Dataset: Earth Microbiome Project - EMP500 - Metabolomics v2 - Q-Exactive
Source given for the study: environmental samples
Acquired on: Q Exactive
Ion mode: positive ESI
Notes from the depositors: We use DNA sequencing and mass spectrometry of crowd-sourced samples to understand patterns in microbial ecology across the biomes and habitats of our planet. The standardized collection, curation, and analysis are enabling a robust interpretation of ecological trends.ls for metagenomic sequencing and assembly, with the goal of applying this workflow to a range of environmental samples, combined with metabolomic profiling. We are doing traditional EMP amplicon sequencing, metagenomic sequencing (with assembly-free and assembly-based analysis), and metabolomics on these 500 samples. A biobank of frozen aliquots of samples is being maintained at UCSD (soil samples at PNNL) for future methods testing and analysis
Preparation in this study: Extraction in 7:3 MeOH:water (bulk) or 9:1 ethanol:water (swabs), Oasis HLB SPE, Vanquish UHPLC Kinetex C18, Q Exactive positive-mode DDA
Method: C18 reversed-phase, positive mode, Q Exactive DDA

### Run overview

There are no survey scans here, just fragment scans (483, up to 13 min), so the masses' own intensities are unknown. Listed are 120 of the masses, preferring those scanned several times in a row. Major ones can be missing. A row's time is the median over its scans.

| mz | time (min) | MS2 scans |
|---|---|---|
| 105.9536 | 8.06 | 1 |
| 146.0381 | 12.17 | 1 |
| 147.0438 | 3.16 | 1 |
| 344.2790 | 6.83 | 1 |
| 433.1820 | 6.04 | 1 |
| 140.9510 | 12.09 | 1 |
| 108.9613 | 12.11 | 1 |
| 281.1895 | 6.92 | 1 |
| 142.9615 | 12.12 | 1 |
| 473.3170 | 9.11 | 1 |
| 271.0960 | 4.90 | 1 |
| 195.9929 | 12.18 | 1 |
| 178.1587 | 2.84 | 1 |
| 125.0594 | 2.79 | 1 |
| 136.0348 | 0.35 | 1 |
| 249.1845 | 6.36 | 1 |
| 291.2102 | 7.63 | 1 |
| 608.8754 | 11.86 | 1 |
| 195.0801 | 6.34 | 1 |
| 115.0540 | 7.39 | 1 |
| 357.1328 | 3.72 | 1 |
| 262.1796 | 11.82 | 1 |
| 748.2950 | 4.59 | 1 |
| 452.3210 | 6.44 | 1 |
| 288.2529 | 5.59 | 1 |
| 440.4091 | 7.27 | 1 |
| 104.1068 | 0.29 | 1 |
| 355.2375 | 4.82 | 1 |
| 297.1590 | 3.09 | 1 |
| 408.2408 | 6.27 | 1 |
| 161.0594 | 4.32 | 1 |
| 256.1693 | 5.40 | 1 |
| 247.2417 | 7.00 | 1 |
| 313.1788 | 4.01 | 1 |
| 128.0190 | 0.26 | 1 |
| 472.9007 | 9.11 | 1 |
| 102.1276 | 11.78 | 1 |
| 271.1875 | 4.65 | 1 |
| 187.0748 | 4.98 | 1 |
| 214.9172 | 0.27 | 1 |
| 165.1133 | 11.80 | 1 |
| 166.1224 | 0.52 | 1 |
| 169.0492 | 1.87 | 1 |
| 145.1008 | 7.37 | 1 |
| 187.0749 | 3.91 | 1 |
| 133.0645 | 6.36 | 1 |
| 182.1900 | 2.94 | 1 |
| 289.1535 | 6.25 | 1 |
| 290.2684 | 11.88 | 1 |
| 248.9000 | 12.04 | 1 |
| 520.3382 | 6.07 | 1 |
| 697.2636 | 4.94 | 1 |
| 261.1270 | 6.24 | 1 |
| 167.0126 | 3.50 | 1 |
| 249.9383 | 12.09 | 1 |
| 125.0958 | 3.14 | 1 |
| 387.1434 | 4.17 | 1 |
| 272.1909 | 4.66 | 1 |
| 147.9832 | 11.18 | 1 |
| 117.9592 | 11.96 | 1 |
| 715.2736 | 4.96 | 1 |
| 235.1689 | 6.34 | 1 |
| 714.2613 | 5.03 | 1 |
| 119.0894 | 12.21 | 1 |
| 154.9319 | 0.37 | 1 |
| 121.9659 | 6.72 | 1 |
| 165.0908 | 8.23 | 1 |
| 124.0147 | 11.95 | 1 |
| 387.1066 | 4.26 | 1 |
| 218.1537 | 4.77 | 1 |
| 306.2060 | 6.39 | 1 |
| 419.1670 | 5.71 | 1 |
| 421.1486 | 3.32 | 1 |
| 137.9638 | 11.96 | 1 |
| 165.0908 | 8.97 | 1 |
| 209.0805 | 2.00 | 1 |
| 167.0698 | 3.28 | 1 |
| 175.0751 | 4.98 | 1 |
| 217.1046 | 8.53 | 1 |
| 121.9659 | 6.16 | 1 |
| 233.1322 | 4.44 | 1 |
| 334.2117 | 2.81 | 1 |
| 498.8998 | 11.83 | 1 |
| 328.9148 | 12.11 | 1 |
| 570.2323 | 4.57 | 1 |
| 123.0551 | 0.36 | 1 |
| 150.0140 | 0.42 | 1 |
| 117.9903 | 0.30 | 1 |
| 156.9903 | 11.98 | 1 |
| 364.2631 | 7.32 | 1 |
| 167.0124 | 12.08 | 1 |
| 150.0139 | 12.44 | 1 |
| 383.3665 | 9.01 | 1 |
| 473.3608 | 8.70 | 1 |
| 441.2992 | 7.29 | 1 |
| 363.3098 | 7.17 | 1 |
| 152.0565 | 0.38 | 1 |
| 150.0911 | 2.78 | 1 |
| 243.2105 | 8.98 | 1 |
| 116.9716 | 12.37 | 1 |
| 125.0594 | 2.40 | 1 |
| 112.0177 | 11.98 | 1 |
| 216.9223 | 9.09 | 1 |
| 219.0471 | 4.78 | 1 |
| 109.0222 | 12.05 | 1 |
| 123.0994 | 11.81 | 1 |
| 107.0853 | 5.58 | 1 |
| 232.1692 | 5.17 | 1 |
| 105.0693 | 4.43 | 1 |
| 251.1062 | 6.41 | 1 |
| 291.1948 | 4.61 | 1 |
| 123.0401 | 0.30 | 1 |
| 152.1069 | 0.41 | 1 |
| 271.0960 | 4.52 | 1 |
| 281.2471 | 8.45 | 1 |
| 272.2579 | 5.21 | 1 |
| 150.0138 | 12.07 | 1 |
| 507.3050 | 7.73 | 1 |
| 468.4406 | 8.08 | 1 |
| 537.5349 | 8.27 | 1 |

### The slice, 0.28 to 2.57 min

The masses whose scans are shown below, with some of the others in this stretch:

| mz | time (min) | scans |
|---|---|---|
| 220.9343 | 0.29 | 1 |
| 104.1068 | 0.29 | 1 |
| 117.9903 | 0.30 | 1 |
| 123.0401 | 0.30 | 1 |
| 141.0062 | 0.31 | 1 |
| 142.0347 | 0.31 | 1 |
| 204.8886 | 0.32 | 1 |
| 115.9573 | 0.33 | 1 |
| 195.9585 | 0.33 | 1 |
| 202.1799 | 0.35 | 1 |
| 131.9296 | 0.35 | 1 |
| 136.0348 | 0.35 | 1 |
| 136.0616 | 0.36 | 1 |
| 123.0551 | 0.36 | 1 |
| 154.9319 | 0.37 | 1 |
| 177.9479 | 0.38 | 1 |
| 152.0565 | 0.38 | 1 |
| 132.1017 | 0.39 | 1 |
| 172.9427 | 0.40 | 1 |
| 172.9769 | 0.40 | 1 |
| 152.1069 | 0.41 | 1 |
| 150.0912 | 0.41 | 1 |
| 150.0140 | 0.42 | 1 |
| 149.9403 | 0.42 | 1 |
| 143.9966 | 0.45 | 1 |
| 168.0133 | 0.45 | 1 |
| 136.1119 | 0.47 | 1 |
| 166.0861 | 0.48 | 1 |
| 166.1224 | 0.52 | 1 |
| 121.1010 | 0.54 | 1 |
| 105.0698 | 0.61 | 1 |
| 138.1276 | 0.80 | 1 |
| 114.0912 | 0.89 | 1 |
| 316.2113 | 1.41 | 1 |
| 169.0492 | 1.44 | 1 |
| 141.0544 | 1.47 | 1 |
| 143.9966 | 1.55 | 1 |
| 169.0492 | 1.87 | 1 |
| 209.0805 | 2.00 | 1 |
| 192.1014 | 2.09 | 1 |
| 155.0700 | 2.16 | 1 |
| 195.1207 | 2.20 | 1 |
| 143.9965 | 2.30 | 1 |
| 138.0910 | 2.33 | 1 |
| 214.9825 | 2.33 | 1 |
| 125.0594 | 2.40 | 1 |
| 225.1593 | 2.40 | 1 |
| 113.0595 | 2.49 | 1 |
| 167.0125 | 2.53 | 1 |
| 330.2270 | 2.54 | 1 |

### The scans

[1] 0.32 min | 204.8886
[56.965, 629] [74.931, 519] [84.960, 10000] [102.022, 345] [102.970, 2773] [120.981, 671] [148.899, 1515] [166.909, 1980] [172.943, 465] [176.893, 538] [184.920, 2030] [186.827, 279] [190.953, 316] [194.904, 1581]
Likely inorganic or metal-containing ion. (p = 0.80)

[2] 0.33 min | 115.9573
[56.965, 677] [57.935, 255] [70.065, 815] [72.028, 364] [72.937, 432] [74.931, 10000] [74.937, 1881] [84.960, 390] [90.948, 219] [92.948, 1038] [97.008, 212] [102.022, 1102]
Likely inorganic or metal-containing ion. (p = 0.80)

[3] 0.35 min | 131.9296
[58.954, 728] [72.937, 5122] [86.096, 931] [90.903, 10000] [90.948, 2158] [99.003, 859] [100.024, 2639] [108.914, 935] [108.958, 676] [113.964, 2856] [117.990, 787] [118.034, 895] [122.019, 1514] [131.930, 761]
Likely inorganic or metal-containing ion. (p = 0.80)

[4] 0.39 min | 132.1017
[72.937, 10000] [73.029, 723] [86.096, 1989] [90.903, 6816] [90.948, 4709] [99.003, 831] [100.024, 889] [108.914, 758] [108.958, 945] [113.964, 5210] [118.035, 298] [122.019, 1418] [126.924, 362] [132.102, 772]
Ion formula C6H14NO2+; adduct and structure open. A better scan would help confirm this. Some main peaks are unassigned, so the spectrum may be mixed.

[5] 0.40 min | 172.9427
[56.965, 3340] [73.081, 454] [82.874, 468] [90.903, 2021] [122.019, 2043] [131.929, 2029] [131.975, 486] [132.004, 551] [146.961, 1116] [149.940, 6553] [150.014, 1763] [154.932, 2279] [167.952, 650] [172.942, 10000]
Likely inorganic or metal-containing ion. (p = 0.80)

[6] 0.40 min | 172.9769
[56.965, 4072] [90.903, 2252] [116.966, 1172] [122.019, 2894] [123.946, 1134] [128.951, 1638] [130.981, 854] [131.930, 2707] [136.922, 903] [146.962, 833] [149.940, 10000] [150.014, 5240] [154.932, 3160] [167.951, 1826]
Likely inorganic or metal-containing ion. (p = 0.80)

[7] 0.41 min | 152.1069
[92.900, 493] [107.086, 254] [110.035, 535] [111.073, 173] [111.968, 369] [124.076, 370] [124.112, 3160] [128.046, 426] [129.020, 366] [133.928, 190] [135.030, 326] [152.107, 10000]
Best ion formula, uncertain: C9H14NO+. (p = 0.76).
Fragment ions:
  107.086: C8H11+
  124.076: C7H10NO+
  124.112: C8H14N+
  152.107: C9H14NO+ precursor

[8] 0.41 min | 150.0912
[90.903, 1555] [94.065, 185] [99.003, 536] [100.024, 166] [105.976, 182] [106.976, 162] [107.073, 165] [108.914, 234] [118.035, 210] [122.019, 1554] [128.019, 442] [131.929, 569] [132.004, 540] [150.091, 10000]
Ion formula C9H12NO+; adduct and structure open. A better scan would help confirm this.

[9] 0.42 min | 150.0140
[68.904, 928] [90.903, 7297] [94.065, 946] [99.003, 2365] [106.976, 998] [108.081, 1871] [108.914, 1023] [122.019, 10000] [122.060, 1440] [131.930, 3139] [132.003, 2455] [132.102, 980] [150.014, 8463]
Neutral losses: H2O to 132.003, CO to 122.019. No formula scored well. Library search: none.

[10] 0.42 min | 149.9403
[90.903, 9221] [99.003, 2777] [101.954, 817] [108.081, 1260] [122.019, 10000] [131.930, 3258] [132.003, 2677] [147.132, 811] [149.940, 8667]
Likely iron adduct ion: FeC2H5NOCl+. (p = 0.79)

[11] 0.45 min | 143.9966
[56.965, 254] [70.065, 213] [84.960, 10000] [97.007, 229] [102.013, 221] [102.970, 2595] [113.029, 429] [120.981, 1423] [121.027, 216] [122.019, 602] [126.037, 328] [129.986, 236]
Likely inorganic or metal-containing ion. (p = 0.80)

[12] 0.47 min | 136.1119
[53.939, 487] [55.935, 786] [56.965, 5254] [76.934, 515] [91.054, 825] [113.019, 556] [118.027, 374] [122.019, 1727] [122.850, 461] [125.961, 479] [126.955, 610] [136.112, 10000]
Best ion formula, uncertain: C9H14N+.

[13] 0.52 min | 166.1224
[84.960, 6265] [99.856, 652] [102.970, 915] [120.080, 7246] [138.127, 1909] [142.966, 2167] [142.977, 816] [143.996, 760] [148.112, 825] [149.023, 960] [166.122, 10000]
Ion formula C10H16NO+; adduct and structure open.

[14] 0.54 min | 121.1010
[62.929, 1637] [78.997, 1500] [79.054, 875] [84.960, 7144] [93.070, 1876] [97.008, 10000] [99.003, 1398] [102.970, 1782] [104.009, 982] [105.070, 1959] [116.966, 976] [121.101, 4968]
Best ion formula, uncertain: C9H13+. Some main peaks are unassigned, so the spectrum may be mixed.

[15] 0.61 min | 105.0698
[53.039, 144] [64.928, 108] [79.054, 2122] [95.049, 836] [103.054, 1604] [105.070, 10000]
Ion formula C8H9+; adduct and structure open.

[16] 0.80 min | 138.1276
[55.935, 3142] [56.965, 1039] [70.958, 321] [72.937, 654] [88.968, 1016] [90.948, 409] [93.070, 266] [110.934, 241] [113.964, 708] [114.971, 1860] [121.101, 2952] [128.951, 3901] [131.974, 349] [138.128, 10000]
Ion formula C9H16N+; adduct and structure open. A better scan would help confirm this.

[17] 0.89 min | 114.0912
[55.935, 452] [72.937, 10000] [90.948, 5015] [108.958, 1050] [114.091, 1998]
Best ion formula, uncertain: C6H12NO+. Some main peaks are unassigned, so the spectrum may be mixed.

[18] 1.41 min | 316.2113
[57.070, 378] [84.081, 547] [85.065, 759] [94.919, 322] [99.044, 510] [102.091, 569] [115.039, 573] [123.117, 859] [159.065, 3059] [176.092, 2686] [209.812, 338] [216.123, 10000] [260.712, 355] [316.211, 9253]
Tentatively COC(=O)CCC(=O)OCCN1C(C)(C)CC(O)CC1(C)C (C16H29NO5, [M+H]+). (p = 0.65).
Chance of each structure for C16H29NO5 [M+H]+:
  COC(=O)CCC(=O)OCCN1C(C)(C)CC(O)CC1(C)C, p=65%
  C=C(CC(=O)OC)OOCCN1C(C)(C)CC(O)CC1(C)C, p=6%
  COC(=O)CCC(=O)OCCN1C(C)(C)CCC(O)C1(C)C, p=3%
  none of these, p=26%
Fragment ions:
  84.081: C5H10N+
  85.065: C5H9O+
  99.044: C5H7O2+
  102.091: C5H12NO+
  115.039: C5H7O3+
  123.117: C9H15+
  159.065: C7H11O4+
  176.092: C7H14NO4+
  216.123: C10H18NO4+
  316.211: C16H30NO5+ precursor

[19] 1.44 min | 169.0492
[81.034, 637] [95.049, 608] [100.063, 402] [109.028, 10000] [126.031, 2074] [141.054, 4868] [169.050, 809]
C8H9O4+; most likely C8H8O4 as [M+H]+. No structure assigned. A better scan would help confirm this. (p = 0.79).
Fragment ions:
  81.034: C5H5O+
  95.049: C6H7O+
  109.028: C6H5O2+
  126.031: C6H6O3+•
  141.054: C7H9O3+
  169.050: C8H9O4+ precursor

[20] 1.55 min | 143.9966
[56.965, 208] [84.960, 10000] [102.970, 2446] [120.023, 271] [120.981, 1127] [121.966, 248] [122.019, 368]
Likely inorganic or metal-containing ion. (p = 0.80)

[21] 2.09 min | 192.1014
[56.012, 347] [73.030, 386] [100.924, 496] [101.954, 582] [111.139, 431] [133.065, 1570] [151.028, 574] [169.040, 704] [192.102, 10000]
Best ion formula, uncertain: C11H14NO2+.

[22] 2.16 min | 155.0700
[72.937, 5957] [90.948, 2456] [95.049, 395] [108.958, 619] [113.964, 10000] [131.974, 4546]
Ion formula C8H11O3+; adduct and structure open. Some main peaks are unassigned, so the spectrum may be mixed.

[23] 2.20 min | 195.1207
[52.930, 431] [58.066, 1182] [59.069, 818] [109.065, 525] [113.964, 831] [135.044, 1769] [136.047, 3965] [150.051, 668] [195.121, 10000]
Neutral losses: C3H9N to 136.047. No formula scored well. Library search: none.

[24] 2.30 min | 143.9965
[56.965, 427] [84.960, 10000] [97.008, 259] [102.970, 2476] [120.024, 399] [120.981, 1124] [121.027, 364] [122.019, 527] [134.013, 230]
Likely inorganic or metal-containing ion. (p = 0.80)

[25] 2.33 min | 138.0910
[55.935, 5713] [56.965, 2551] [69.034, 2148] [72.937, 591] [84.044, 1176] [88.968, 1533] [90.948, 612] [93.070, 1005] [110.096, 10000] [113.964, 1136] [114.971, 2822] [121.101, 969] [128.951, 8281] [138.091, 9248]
Ion formula C8H12NO+; adduct and structure open.

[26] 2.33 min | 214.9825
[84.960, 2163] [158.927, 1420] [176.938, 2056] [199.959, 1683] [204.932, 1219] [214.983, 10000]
Likely inorganic or metal-containing ion. (p = 0.65)

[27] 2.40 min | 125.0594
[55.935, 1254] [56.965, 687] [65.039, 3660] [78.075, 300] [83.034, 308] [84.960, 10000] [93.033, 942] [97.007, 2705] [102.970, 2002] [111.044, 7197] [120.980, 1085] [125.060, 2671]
Ion formula C7H9O2+; adduct and structure open. A better scan would help confirm this. Some main peaks are unassigned, so the spectrum may be mixed.

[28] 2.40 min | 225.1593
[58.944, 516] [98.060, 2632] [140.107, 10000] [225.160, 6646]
C12H21N2O2+; most likely C12H20N2O2 as [M+H]+. No structure assigned. (p = 0.89).
Fragment ions:
  98.060: C5H8NO+
  140.107: C8H14NO+
  225.160: C12H21N2O2+ precursor

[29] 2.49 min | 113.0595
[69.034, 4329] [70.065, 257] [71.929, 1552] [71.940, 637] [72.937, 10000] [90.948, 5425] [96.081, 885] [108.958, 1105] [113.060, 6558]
Ion formula C6H9O2+; adduct and structure open. A better scan would help confirm this. Some main peaks are unassigned, so the spectrum may be mixed.

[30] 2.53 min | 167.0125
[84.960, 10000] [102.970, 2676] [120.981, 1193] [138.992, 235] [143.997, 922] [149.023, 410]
Likely inorganic or metal-containing ion. (p = 0.80)

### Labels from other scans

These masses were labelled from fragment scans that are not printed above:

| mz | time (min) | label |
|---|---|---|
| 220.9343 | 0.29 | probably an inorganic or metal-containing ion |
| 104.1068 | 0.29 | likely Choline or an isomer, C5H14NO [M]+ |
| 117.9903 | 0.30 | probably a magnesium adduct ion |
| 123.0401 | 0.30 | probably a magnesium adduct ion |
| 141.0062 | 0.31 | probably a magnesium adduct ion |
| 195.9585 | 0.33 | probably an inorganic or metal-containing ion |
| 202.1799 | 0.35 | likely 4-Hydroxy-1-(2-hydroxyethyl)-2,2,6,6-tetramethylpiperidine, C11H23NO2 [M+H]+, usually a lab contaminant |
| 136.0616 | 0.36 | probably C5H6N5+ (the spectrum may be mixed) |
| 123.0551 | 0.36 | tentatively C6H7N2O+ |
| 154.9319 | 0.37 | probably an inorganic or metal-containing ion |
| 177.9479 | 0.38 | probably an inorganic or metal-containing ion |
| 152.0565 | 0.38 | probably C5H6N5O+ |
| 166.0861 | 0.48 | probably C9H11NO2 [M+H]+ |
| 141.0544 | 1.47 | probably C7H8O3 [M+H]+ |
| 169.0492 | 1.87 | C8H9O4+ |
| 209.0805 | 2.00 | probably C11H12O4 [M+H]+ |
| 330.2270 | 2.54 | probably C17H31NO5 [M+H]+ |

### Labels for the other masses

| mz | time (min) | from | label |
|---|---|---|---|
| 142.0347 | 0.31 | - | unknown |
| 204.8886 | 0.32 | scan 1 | probably an inorganic or metal-containing ion |
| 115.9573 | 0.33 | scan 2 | probably an inorganic or metal-containing ion |
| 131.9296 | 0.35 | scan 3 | probably an inorganic or metal-containing ion |
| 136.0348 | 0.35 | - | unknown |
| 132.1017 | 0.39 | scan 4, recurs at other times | probably C6H14NO2+ (the spectrum may be mixed) (perhaps background, or a peak's tail) |
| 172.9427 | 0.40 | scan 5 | probably an inorganic or metal-containing ion |
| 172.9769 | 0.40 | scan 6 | probably an inorganic or metal-containing ion |
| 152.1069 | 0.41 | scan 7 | tentatively C9H14NO+ |
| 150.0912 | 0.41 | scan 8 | probably C9H12NO+ |
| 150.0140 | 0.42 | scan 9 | unknown |
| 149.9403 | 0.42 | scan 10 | probably an iron adduct ion |
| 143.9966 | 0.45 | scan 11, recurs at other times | probably an inorganic or metal-containing ion (perhaps background, or a peak's tail) |
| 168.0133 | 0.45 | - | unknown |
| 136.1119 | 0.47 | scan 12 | tentatively C9H14N+ |
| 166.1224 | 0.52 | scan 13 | probably C10H16NO+ |
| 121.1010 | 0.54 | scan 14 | tentatively C9H13+ (the spectrum may be mixed) |
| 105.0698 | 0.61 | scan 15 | probably C8H9+ |
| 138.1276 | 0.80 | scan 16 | probably C9H16N+ |
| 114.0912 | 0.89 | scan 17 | tentatively C6H12NO+ (the spectrum may be mixed) |
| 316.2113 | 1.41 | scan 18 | tentatively COC(=O)CCC(=O)OCCN1C(C)(C)CC(O)CC1(C)C, C16H29NO5 [M+H]+, usually a lab contaminant |
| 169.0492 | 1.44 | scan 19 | probably C8H8O4 [M+H]+ |
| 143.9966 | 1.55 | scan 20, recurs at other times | probably an inorganic or metal-containing ion (perhaps background, or a peak's tail) |
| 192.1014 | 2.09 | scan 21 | tentatively C11H14NO2+ |
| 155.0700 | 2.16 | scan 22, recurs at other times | probably C8H11O3+ (the spectrum may be mixed) (perhaps background, or a peak's tail) |
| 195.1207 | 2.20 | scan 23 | unknown |
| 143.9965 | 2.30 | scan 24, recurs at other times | probably an inorganic or metal-containing ion (perhaps background, or a peak's tail) |
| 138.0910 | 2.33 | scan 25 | probably C8H12NO+ |
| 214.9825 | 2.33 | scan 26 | probably an inorganic or metal-containing ion |
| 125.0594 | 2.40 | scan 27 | probably C7H9O2+ (the spectrum may be mixed) |
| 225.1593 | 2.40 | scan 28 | probably C12H20N2O2 [M+H]+ |
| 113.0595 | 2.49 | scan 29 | probably C6H9O2+ (the spectrum may be mixed) |
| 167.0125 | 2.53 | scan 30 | probably an inorganic or metal-containing ion |